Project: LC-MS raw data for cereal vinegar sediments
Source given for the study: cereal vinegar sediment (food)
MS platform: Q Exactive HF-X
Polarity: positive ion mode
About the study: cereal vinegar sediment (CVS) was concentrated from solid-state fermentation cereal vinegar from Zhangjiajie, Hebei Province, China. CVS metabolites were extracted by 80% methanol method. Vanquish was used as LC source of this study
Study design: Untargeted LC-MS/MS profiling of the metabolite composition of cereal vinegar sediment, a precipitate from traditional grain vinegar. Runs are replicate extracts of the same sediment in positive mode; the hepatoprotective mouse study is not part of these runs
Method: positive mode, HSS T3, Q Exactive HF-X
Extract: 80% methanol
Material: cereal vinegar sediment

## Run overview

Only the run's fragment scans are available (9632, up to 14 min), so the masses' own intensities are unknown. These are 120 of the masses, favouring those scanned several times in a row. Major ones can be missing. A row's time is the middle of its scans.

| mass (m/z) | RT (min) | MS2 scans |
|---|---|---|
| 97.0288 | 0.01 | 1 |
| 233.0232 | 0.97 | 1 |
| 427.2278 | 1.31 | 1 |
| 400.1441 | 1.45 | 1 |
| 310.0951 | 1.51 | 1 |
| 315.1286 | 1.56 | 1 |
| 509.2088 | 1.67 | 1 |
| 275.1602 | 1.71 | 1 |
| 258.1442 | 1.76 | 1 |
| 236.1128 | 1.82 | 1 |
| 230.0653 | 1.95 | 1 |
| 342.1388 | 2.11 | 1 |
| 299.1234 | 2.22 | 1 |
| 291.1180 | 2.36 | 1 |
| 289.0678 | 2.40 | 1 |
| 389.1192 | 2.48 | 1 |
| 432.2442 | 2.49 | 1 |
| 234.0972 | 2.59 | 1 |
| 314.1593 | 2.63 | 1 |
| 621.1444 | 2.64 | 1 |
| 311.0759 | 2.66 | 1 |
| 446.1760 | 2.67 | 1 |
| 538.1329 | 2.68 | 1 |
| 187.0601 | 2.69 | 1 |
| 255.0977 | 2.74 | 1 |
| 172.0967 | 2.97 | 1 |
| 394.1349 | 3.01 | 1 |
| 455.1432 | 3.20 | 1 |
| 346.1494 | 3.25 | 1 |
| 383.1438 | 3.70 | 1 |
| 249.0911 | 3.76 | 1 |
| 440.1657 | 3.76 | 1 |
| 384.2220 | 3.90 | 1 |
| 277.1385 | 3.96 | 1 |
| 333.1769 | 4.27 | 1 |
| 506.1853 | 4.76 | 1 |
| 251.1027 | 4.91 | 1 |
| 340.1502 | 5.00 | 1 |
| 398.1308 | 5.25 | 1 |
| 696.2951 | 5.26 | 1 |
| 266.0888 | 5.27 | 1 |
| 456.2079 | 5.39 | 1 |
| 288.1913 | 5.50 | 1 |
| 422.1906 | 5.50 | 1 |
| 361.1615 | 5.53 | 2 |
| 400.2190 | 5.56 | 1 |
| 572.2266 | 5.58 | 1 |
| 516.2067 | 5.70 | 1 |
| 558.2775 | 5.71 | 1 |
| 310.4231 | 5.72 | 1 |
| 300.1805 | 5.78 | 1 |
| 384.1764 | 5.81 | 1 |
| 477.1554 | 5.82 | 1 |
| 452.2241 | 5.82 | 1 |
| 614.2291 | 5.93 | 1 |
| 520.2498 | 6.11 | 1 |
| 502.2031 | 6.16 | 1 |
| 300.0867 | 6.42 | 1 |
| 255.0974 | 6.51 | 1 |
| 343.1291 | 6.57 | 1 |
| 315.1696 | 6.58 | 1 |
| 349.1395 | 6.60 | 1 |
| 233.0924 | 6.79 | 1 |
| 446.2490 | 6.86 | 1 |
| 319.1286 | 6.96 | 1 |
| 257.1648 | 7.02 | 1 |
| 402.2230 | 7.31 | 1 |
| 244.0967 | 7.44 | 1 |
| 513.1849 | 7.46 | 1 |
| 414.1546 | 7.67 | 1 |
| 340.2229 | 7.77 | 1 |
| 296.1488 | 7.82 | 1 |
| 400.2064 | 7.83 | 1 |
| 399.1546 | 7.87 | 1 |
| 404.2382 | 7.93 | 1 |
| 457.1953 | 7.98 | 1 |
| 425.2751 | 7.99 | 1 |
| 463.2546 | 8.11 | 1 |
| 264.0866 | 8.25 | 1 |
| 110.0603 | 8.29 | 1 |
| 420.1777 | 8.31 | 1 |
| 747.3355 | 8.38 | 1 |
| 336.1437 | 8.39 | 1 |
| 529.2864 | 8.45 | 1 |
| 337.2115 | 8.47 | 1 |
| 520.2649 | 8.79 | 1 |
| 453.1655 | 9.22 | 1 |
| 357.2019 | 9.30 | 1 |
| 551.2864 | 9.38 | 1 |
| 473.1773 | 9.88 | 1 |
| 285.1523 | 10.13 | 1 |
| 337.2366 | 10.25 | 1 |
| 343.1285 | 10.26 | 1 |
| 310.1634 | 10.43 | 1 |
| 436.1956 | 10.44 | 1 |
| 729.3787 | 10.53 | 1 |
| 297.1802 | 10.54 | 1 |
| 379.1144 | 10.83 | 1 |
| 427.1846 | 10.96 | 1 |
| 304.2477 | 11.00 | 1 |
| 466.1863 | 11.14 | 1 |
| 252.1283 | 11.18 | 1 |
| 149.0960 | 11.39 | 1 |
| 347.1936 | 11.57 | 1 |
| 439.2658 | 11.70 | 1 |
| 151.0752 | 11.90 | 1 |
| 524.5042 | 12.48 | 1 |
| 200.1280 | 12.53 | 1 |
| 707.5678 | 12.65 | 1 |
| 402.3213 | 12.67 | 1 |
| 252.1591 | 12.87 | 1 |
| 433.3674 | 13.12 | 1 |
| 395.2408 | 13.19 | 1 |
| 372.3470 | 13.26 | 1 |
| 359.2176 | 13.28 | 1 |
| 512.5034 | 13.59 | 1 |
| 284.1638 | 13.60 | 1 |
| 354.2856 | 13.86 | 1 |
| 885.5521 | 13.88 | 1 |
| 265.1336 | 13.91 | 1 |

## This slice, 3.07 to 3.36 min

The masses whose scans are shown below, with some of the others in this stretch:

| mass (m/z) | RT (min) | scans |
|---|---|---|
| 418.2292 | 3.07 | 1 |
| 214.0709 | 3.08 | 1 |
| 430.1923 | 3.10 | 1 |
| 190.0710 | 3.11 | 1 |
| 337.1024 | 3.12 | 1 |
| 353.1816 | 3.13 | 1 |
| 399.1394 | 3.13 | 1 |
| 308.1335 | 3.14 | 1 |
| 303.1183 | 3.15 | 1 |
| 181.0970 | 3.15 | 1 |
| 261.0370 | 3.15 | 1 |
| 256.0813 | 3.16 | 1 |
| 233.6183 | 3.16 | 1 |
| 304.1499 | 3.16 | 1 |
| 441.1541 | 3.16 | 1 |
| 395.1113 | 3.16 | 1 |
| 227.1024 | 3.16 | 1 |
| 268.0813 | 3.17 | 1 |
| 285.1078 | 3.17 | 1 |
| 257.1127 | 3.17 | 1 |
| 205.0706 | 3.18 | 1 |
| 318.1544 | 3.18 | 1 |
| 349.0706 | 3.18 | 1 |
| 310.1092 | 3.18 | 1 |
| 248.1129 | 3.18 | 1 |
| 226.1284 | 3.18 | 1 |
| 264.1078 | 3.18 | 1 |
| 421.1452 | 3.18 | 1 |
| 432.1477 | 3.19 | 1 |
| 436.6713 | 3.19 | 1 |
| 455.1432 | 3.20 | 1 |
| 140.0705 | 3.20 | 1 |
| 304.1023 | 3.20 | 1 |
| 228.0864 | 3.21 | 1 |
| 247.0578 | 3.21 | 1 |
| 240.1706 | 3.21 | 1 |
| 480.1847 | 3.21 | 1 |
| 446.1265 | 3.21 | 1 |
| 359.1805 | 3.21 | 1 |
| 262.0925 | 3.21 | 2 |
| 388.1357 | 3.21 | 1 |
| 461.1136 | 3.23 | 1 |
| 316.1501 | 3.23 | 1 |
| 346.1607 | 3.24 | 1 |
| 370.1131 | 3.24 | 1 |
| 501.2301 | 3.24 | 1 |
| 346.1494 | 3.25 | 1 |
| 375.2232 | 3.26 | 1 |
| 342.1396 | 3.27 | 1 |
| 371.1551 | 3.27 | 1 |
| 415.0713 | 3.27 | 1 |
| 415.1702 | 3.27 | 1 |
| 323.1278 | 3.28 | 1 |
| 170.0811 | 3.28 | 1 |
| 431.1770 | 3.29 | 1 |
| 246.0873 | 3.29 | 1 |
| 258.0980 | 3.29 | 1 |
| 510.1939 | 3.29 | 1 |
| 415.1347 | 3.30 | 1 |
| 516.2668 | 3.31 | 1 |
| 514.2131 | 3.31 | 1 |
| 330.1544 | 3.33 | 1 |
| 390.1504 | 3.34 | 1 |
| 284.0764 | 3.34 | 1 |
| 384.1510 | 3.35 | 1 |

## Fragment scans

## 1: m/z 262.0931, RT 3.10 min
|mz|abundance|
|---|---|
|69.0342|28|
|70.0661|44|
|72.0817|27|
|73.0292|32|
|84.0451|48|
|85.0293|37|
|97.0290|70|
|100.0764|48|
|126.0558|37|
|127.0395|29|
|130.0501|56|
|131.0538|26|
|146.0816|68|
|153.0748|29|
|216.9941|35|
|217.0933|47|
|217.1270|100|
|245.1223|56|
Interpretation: Ion formula probably C10H16NO7+. This scan alone may not settle the call. Estimated probability 0.66.
Peak assignments: 69.0342 C4H5O+; 70.0661 C4H8N+; 72.0817 C4H10N+; 73.0292 C3H5O2+; 84.0451 C4H6NO+; 85.0293 C4H5O2+; 97.0290 C5H5O2+; 100.0764 C5H10NO+; 126.0558 C6H8NO2+; 127.0395 C6H7O3+; 130.0501 C5H8NO3+; 146.0816 C6H12NO3+

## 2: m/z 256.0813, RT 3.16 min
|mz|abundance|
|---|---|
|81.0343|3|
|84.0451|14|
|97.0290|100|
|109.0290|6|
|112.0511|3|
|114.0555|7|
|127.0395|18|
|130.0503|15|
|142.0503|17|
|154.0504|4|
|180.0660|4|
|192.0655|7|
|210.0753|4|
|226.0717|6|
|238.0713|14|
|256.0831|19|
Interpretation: The ion is C11H14NO6+. Estimated probability 0.99.
Peak assignments: 84.0451 C4H6NO+; 97.0290 C5H5O2+; 109.0290 C6H5O2+; 114.0555 C5H8NO2+; 127.0395 C6H7O3+; 130.0503 C5H8NO3+; 142.0503 C6H8NO3+; 154.0504 C7H8NO3+; 192.0655 C10H10NO3+; 226.0717 C10H12NO5+; 238.0713 C11H12NO5+; 256.0831 C11H14NO6+ precursor

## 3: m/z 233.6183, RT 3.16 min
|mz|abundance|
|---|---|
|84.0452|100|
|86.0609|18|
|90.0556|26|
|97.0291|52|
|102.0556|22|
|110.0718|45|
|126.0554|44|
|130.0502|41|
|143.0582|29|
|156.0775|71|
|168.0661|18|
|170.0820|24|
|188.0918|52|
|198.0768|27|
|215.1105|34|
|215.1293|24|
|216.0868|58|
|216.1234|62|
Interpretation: Unassigned.

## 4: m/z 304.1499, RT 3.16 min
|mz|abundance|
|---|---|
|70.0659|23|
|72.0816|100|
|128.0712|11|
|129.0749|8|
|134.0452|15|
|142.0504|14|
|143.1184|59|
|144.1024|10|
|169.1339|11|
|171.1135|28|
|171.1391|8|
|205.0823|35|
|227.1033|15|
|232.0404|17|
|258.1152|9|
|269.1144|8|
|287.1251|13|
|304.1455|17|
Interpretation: Likely formula C12H21N3O6 ([M+H]+, ion C12H22N3O6+). Estimated probability 0.96.
Peak assignments: 70.0659 C4H8N+; 72.0816 C4H10N+; 128.0712 C6H10NO2+; 134.0452 C4H8NO4+; 142.0504 C6H8NO3+; 143.1184 C7H15N2O+; 144.1024 C7H14NO2+; 169.1339 C9H17N2O+; 171.1135 C8H15N2O2+; 171.1391 C10H19O2+; 205.0823 C7H13N2O5+; 227.1033 C10H15N2O4+; 269.1144 C12H17N2O5+; 287.1251 C12H19N2O6+

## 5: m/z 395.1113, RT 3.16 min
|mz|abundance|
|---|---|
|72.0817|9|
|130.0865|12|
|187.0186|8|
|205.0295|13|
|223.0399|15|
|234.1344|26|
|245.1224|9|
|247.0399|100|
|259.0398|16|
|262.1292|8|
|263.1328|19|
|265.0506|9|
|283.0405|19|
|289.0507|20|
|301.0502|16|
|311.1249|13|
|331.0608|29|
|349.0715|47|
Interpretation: Losses from the precursor: C2H6O to 349.0715. Formula candidates: C14H23N2O9S+, score 0.70. If right, neutral C14H22N2O9S, [M+H]+. Under C14H23N2O9S+: assigned ions: 349.0715 C12H17N2O8S+, 331.0608 C12H15N2O7S+, 311.1249 C14H19N2O6+, 301.0502 C11H13N2O6S+, 289.0507 C10H13N2O6S+, 283.0405 C11H11N2O5S+, 265.0506 C8H13N2O6S+, 263.1328 C12H23O4S+, 262.1292 C11H20NO6+, 259.0398 C9H11N2O5S+, 247.0399 C8H11N2O5S+, 245.1224 C12H21O3S+, 234.1344 C10H20NO5+, 223.0399 C6H11N2O5S+, 130.0865 C6H12NO2+, 72.0817 C4H10N+.

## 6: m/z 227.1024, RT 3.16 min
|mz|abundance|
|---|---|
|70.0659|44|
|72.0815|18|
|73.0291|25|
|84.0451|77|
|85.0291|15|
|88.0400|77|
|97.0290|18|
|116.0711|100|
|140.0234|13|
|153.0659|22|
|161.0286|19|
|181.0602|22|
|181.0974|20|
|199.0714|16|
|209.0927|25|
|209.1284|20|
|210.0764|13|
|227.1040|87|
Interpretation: The ion is C10H15N2O4+. Estimated probability 0.99. Likely class: Carboxylic acids and derivatives.
Peak assignments: 70.0659 C4H8N+; 72.0815 C4H10N+; 73.0291 C3H5O2+; 84.0451 C4H6NO+; 85.0291 C4H5O2+; 88.0400 C3H6NO2+; 97.0290 C5H5O2+; 116.0711 C5H10NO2+; 153.0659 C7H9N2O2+; 181.0974 C9H13N2O2+; 199.0714 C8H11N2O4+; 209.0927 C10H13N2O3+; 210.0764 C10H12NO4+; 227.1040 C10H15N2O4+ precursor

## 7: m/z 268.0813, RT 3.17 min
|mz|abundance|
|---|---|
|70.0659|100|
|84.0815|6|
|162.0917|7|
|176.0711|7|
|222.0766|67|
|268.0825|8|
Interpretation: The ion is C12H14NO6+. Estimated probability 0.97.
Peak assignments: 70.0659 C4H8N+; 84.0815 C5H10N+; 162.0917 C10H12NO+; 176.0711 C10H10NO2+; 222.0766 C11H12NO4+; 268.0825 C12H14NO6+ precursor

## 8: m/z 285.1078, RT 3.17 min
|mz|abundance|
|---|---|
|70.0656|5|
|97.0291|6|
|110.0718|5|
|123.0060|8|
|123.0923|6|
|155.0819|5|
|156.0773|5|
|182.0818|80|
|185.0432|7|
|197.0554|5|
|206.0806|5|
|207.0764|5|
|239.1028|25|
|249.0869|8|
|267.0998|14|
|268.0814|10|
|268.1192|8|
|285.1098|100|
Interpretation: Likely formula C12H16N2O6 ([M+H]+, ion C12H17N2O6+). Estimated probability 0.72. Likely class: Carboxylic acids and derivatives.
Peak assignments: 70.0656 C4H8N+; 97.0291 C5H5O2+; 123.0923 C7H11N2+; 155.0819 C7H11N2O2+; 182.0818 C9H12NO3+; 207.0764 C10H11N2O3+; 239.1028 C11H15N2O4+; 267.0998 C12H15N2O5+; 285.1098 C12H17N2O6+ precursor

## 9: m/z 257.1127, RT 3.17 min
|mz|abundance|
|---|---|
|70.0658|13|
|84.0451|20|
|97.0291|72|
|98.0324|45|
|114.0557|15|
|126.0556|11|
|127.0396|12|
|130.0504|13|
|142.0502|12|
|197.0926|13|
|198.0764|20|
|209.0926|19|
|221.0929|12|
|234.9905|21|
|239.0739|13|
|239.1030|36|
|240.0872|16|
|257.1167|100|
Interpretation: Losses from the precursor: NH3 to 240.0872, H2O to 239.1030, 2 H2O to 221.0929, C2H4O2 to 197.0926. Low-mass fragments fit 142.0502 C6H8NO3+, 130.0504 C5H8NO3+, 127.0396 C6H7O3+, 126.0556 C6H8NO2+, 114.0557 C5H8NO2+, 97.0291 C5H5O2+, 84.0451 C4H6NO+, 70.0658 C4H8N+. Often a marker: 84.0451 (glutamate or glutamine fragment), 70.0658 (proline immonium); isomers are possible.

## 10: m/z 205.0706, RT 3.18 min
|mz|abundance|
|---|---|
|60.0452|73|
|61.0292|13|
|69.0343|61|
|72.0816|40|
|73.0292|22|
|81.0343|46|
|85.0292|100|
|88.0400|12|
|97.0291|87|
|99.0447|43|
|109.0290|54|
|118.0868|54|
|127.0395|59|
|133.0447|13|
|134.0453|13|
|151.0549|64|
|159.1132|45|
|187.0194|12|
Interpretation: The ion is C8H13O6+. Estimated probability 1.00.
Peak assignments: 61.0292 C2H5O2+; 69.0343 C4H5O+; 73.0292 C3H5O2+; 81.0343 C5H5O+; 85.0292 C4H5O2+; 97.0291 C5H5O2+; 99.0447 C5H7O2+; 109.0290 C6H5O2+; 127.0395 C6H7O3+

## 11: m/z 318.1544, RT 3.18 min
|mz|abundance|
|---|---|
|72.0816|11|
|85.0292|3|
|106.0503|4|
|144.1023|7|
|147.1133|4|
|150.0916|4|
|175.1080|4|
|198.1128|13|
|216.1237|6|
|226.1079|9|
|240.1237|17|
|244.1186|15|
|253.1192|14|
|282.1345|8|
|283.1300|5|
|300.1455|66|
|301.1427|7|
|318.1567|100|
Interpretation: Likely formula C14H23NO7 ([M+H]+, ion C14H24NO7+). Estimated probability 0.82.
Peak assignments: 72.0816 C4H10N+; 85.0292 C4H5O2+; 106.0503 C3H8NO3+; 144.1023 C7H14NO2+; 150.0916 C9H12NO+; 198.1128 C10H16NO3+; 216.1237 C10H18NO4+; 226.1079 C11H16NO4+; 240.1237 C12H18NO4+; 244.1186 C11H18NO5+; 282.1345 C14H20NO5+; 300.1455 C14H22NO6+; 318.1567 C14H24NO7+ precursor

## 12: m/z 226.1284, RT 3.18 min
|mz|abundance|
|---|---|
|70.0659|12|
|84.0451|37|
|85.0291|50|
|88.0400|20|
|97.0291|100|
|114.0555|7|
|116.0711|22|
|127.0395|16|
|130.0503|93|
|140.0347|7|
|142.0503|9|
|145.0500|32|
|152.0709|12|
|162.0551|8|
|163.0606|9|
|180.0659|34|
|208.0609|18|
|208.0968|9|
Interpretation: The ion is C8H20NO6+. Estimated probability 0.98.
Peak assignments: 85.0291 C4H5O2+; 97.0291 C5H5O2+; 127.0395 C6H7O3+; 145.0500 C6H9O4+; 163.0606 C6H11O5+

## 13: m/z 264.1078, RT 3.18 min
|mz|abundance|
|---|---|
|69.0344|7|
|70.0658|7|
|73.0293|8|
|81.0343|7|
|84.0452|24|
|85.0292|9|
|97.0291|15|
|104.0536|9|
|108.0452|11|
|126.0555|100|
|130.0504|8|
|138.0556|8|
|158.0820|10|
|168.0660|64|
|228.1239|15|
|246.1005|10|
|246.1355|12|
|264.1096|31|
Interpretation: Likely formula C10H17NO7 ([M+H]+, ion C10H18NO7+). Estimated probability 0.91.
Peak assignments: 69.0344 C4H5O+; 70.0658 C4H8N+; 73.0293 C3H5O2+; 81.0343 C5H5O+; 84.0452 C4H6NO+; 85.0292 C4H5O2+; 97.0291 C5H5O2+; 108.0452 C6H6NO+; 126.0555 C6H8NO2+; 130.0504 C5H8NO3+; 138.0556 C7H8NO2+; 158.0820 C7H12NO3+; 168.0660 C8H10NO3+; 264.1096 C10H18NO7+ precursor

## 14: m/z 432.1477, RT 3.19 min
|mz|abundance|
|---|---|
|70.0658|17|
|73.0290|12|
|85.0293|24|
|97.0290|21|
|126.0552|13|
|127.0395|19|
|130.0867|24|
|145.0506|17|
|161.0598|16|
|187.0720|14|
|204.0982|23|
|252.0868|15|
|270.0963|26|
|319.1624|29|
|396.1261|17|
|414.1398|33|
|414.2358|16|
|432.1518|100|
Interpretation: Losses from the precursor: H2O to 414.1398, C6H10O5 to 270.0963, C6H12O6 to 252.0868. Low-mass fragments fit 145.0506 C6H9O4+, 130.0867 C6H12NO2+, 127.0395 C6H7O3+, 126.0552 C6H8NO2+, 97.0290 C5H5O2+, 85.0293 C4H5O2+, 73.0290 C3H5O2+, 70.0658 C4H8N+. Often a marker: 70.0658 (proline immonium); isomers are possible.

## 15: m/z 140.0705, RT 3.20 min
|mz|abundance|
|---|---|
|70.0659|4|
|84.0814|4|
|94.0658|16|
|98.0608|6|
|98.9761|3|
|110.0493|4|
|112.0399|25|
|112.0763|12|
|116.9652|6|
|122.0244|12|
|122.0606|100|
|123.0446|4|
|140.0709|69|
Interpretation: The ion is C7H10NO2+. Estimated probability 1.00.
Peak assignments: 94.0658 C6H8N+; 98.0608 C5H8NO+; 112.0399 C5H6NO2+; 112.0763 C6H10NO+; 122.0606 C7H8NO+; 140.0709 C7H10NO2+ precursor

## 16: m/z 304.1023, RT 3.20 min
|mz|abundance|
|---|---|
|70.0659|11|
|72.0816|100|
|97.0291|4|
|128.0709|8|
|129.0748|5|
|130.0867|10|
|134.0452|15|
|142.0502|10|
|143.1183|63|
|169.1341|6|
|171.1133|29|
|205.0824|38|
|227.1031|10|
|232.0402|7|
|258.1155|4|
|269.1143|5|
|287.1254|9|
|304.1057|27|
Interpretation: Losses from the precursor: C6H10O5 to 142.0502. Low-mass fragments fit 142.0502 C6H8NO3+, 130.0867 C6H12NO2+, 128.0709 C6H10NO2+, 72.0816 C4H10N+, 70.0659 C4H8N+.

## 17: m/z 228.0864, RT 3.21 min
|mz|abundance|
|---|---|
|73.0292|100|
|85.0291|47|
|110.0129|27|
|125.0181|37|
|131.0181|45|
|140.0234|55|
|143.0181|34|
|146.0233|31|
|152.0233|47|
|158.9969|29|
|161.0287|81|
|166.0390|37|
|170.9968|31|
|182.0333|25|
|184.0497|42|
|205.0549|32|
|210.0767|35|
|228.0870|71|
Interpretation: Likely formula C10H13NO5 ([M+H]+, ion C10H14NO5+). Much of the strong signal is not assigned to this ion.

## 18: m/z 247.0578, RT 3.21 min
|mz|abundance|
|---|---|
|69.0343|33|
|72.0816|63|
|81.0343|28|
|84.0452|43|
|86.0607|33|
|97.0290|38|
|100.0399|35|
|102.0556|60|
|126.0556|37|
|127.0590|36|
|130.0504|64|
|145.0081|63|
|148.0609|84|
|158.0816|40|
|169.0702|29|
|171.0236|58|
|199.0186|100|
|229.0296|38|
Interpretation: Low-mass fragments fit 158.0816 C7H12NO3+, 148.0609 C5H10NO4+, 130.0504 C5H8NO3+, 126.0556 C6H8NO2+, 102.0556 C4H8NO2+, 100.0399 C4H6NO2+, 97.0290 C5H5O2+, 86.0607 C4H8NO+, 84.0452 C4H6NO+, 81.0343 C5H5O+, 69.0343 C4H5O+. Often a marker: 84.0452 (glutamate or glutamine fragment); isomers are possible.

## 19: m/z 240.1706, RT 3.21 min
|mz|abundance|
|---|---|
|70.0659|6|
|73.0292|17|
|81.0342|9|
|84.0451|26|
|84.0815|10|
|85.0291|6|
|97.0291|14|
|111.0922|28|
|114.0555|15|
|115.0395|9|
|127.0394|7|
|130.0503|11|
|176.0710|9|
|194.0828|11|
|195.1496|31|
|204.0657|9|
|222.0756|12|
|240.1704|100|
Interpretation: Losses from the precursor: CH3NO to 195.1496. Low-mass fragments fit 114.0555 C5H8NO2+, 111.0922 C6H11N2+, 97.0291 C5H5O2+, 85.0291 C4H5O2+, 84.0815 C5H10N+, 84.0451 C4H6NO+, 81.0342 C5H5O+, 73.0292 C3H5O2+, 70.0659 C4H8N+. Often a marker: 84.0815 (lysine or pipecolate immonium), 84.0451 (glutamate or glutamine fragment), 70.0659 (proline immonium); isomers are possible. Formula candidates: C12H22N3O2+, score 0.30.

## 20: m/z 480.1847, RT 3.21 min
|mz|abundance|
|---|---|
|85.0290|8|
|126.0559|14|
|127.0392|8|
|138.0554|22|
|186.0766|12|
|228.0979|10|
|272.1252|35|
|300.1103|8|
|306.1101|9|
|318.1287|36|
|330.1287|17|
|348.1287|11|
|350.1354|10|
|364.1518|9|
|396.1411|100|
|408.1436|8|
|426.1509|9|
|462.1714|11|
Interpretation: Low-mass fragments fit 138.0554 C7H8NO2+, 127.0392 C6H7O3+, 126.0559 C6H8NO2+, 85.0290 C4H5O2+.

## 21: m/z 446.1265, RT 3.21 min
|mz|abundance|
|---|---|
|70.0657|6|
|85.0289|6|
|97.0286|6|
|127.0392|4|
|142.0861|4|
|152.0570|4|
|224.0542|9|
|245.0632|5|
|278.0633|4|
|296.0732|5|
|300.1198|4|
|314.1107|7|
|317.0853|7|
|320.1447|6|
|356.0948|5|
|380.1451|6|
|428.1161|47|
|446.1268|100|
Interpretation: Ion formula probably C16H25NNaO12+. This ion alone may not settle the call.

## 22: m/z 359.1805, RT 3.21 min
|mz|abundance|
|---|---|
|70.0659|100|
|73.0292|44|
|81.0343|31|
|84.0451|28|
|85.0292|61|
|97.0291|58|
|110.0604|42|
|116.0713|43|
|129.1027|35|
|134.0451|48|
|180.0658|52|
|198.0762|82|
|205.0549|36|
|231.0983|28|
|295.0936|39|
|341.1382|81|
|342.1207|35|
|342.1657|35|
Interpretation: Low-mass fragments fit 129.1027 C6H13N2O+, 116.0713 C5H10NO2+, 110.0604 C6H8NO+, 97.0291 C5H5O2+, 85.0292 C4H5O2+, 84.0451 C4H6NO+, 81.0343 C5H5O+, 73.0292 C3H5O2+, 70.0659 C4H8N+. Often a marker: 84.0451 (glutamate or glutamine fragment), 70.0659 (proline immonium); isomers are possible.

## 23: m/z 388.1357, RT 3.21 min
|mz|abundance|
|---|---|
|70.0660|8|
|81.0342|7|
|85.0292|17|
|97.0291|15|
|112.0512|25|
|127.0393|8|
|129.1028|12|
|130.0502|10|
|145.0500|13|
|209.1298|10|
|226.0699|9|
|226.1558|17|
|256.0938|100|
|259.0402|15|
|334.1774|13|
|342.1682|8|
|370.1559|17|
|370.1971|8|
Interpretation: Likely formula C15H21N3O9 ([M+H]+, ion C15H22N3O9+). Estimated probability 0.82.
Peak assignments: 70.0660 C4H8N+; 81.0342 C5H5O+; 85.0292 C4H5O2+; 97.0291 C5H5O2+; 112.0512 C4H6N3O+; 127.0393 C6H7O3+; 129.1028 C6H13N2O+; 130.0502 C5H8NO3+; 145.0500 C6H9O4+; 209.1298 C11H17N2O2+; 226.1558 C11H20N3O2+; 256.0938 C10H14N3O5+

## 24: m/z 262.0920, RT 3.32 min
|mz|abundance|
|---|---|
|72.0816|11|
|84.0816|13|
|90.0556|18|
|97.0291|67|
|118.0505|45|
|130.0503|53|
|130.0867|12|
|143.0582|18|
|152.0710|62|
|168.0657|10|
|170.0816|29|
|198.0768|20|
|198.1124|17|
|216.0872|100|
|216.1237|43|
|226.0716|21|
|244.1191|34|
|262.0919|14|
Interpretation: The ion is C10H16NO7+. Estimated probability 1.00.
Peak assignments: 72.0816 C4H10N+; 84.0816 C5H10N+; 90.0556 C3H8NO2+; 97.0291 C5H5O2+; 118.0505 C4H8NO3+; 130.0503 C5H8NO3+; 130.0867 C6H12NO2+; 152.0710 C8H10NO2+; 168.0657 C8H10NO3+; 170.0816 C8H12NO3+; 198.0768 C9H12NO4+; 216.0872 C9H14NO5+; 226.0716 C10H12NO5+; 262.0919 C10H16NO7+ precursor

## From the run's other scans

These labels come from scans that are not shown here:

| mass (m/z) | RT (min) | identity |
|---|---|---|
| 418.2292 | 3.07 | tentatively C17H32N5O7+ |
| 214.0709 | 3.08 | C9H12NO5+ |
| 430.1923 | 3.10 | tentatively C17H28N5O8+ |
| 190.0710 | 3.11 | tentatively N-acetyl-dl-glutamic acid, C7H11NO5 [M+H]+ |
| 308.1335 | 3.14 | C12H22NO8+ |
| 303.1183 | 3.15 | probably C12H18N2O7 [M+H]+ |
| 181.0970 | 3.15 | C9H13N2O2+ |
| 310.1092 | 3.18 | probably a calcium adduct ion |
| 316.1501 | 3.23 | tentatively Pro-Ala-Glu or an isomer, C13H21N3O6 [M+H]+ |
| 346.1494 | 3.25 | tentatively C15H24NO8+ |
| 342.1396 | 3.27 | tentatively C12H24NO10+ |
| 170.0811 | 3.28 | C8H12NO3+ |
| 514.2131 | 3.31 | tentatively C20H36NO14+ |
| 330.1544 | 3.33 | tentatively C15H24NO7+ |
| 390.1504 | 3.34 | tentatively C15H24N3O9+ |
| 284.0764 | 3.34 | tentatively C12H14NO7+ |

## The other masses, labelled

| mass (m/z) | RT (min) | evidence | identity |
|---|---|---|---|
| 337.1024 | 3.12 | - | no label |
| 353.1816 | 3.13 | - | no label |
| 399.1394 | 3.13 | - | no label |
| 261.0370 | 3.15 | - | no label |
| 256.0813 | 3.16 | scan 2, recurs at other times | C11H14NO6+ (perhaps background, or a peak's tail) |
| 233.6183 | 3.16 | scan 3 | no label |
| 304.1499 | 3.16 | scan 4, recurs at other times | probably C12H21N3O6 [M+H]+ (perhaps background, or a peak's tail) |
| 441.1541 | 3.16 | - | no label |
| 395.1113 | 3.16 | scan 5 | no label |
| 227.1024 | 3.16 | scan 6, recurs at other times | C10H15N2O4+ (perhaps background, or a peak's tail) |
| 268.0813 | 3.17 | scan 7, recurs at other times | C12H14NO6+ (perhaps background, or a peak's tail) |
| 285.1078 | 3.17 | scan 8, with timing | probably [M+H-H2O]+ of the molecule that gives 303.1183 (C12H18N2O7) |
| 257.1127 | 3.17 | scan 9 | no label |
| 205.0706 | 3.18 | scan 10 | C8H13O6+ |
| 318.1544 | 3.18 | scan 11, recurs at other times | probably C14H23NO7 [M+H]+ (perhaps background, or a peak's tail) |
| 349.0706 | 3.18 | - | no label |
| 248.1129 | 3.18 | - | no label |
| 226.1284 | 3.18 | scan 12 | C8H20NO6+ |
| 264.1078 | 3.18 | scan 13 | probably C10H17NO7 [M+H]+ |
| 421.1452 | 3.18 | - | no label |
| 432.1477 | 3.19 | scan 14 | no label |
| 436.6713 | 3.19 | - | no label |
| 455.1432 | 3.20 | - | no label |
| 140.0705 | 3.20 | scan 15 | C7H10NO2+ |
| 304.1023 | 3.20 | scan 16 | no label |
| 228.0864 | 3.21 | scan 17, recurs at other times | probably C10H13NO5 [M+H]+ (the spectrum may be mixed) (perhaps background, or a peak's tail) |
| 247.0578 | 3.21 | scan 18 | no label |
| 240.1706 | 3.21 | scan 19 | no label |
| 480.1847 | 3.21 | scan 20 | no label |
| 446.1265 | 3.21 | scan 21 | tentatively C16H25NNaO12+ |
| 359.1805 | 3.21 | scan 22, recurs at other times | no label (perhaps background, or a peak's tail) |
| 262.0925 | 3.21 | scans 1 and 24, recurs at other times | tentatively C10H16NO7+ (perhaps background, or a peak's tail) |
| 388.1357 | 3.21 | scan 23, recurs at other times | probably C15H21N3O9 [M+H]+ (perhaps background, or a peak's tail) |
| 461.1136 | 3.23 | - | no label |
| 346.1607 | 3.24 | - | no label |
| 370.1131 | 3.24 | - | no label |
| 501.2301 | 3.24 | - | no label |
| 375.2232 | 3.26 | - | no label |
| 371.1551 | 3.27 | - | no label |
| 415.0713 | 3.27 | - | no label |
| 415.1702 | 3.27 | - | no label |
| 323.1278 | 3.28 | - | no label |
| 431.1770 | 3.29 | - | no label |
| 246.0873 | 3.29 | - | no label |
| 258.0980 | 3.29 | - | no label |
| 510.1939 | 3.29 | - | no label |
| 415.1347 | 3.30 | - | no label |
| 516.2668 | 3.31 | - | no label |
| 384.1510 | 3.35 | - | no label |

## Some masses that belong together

- At 3.15 min, 2 masses probably come from one molecule, C12H18N2O7: 303.1183 [M+H]+ and 285.1078 [M+H-H2O]+.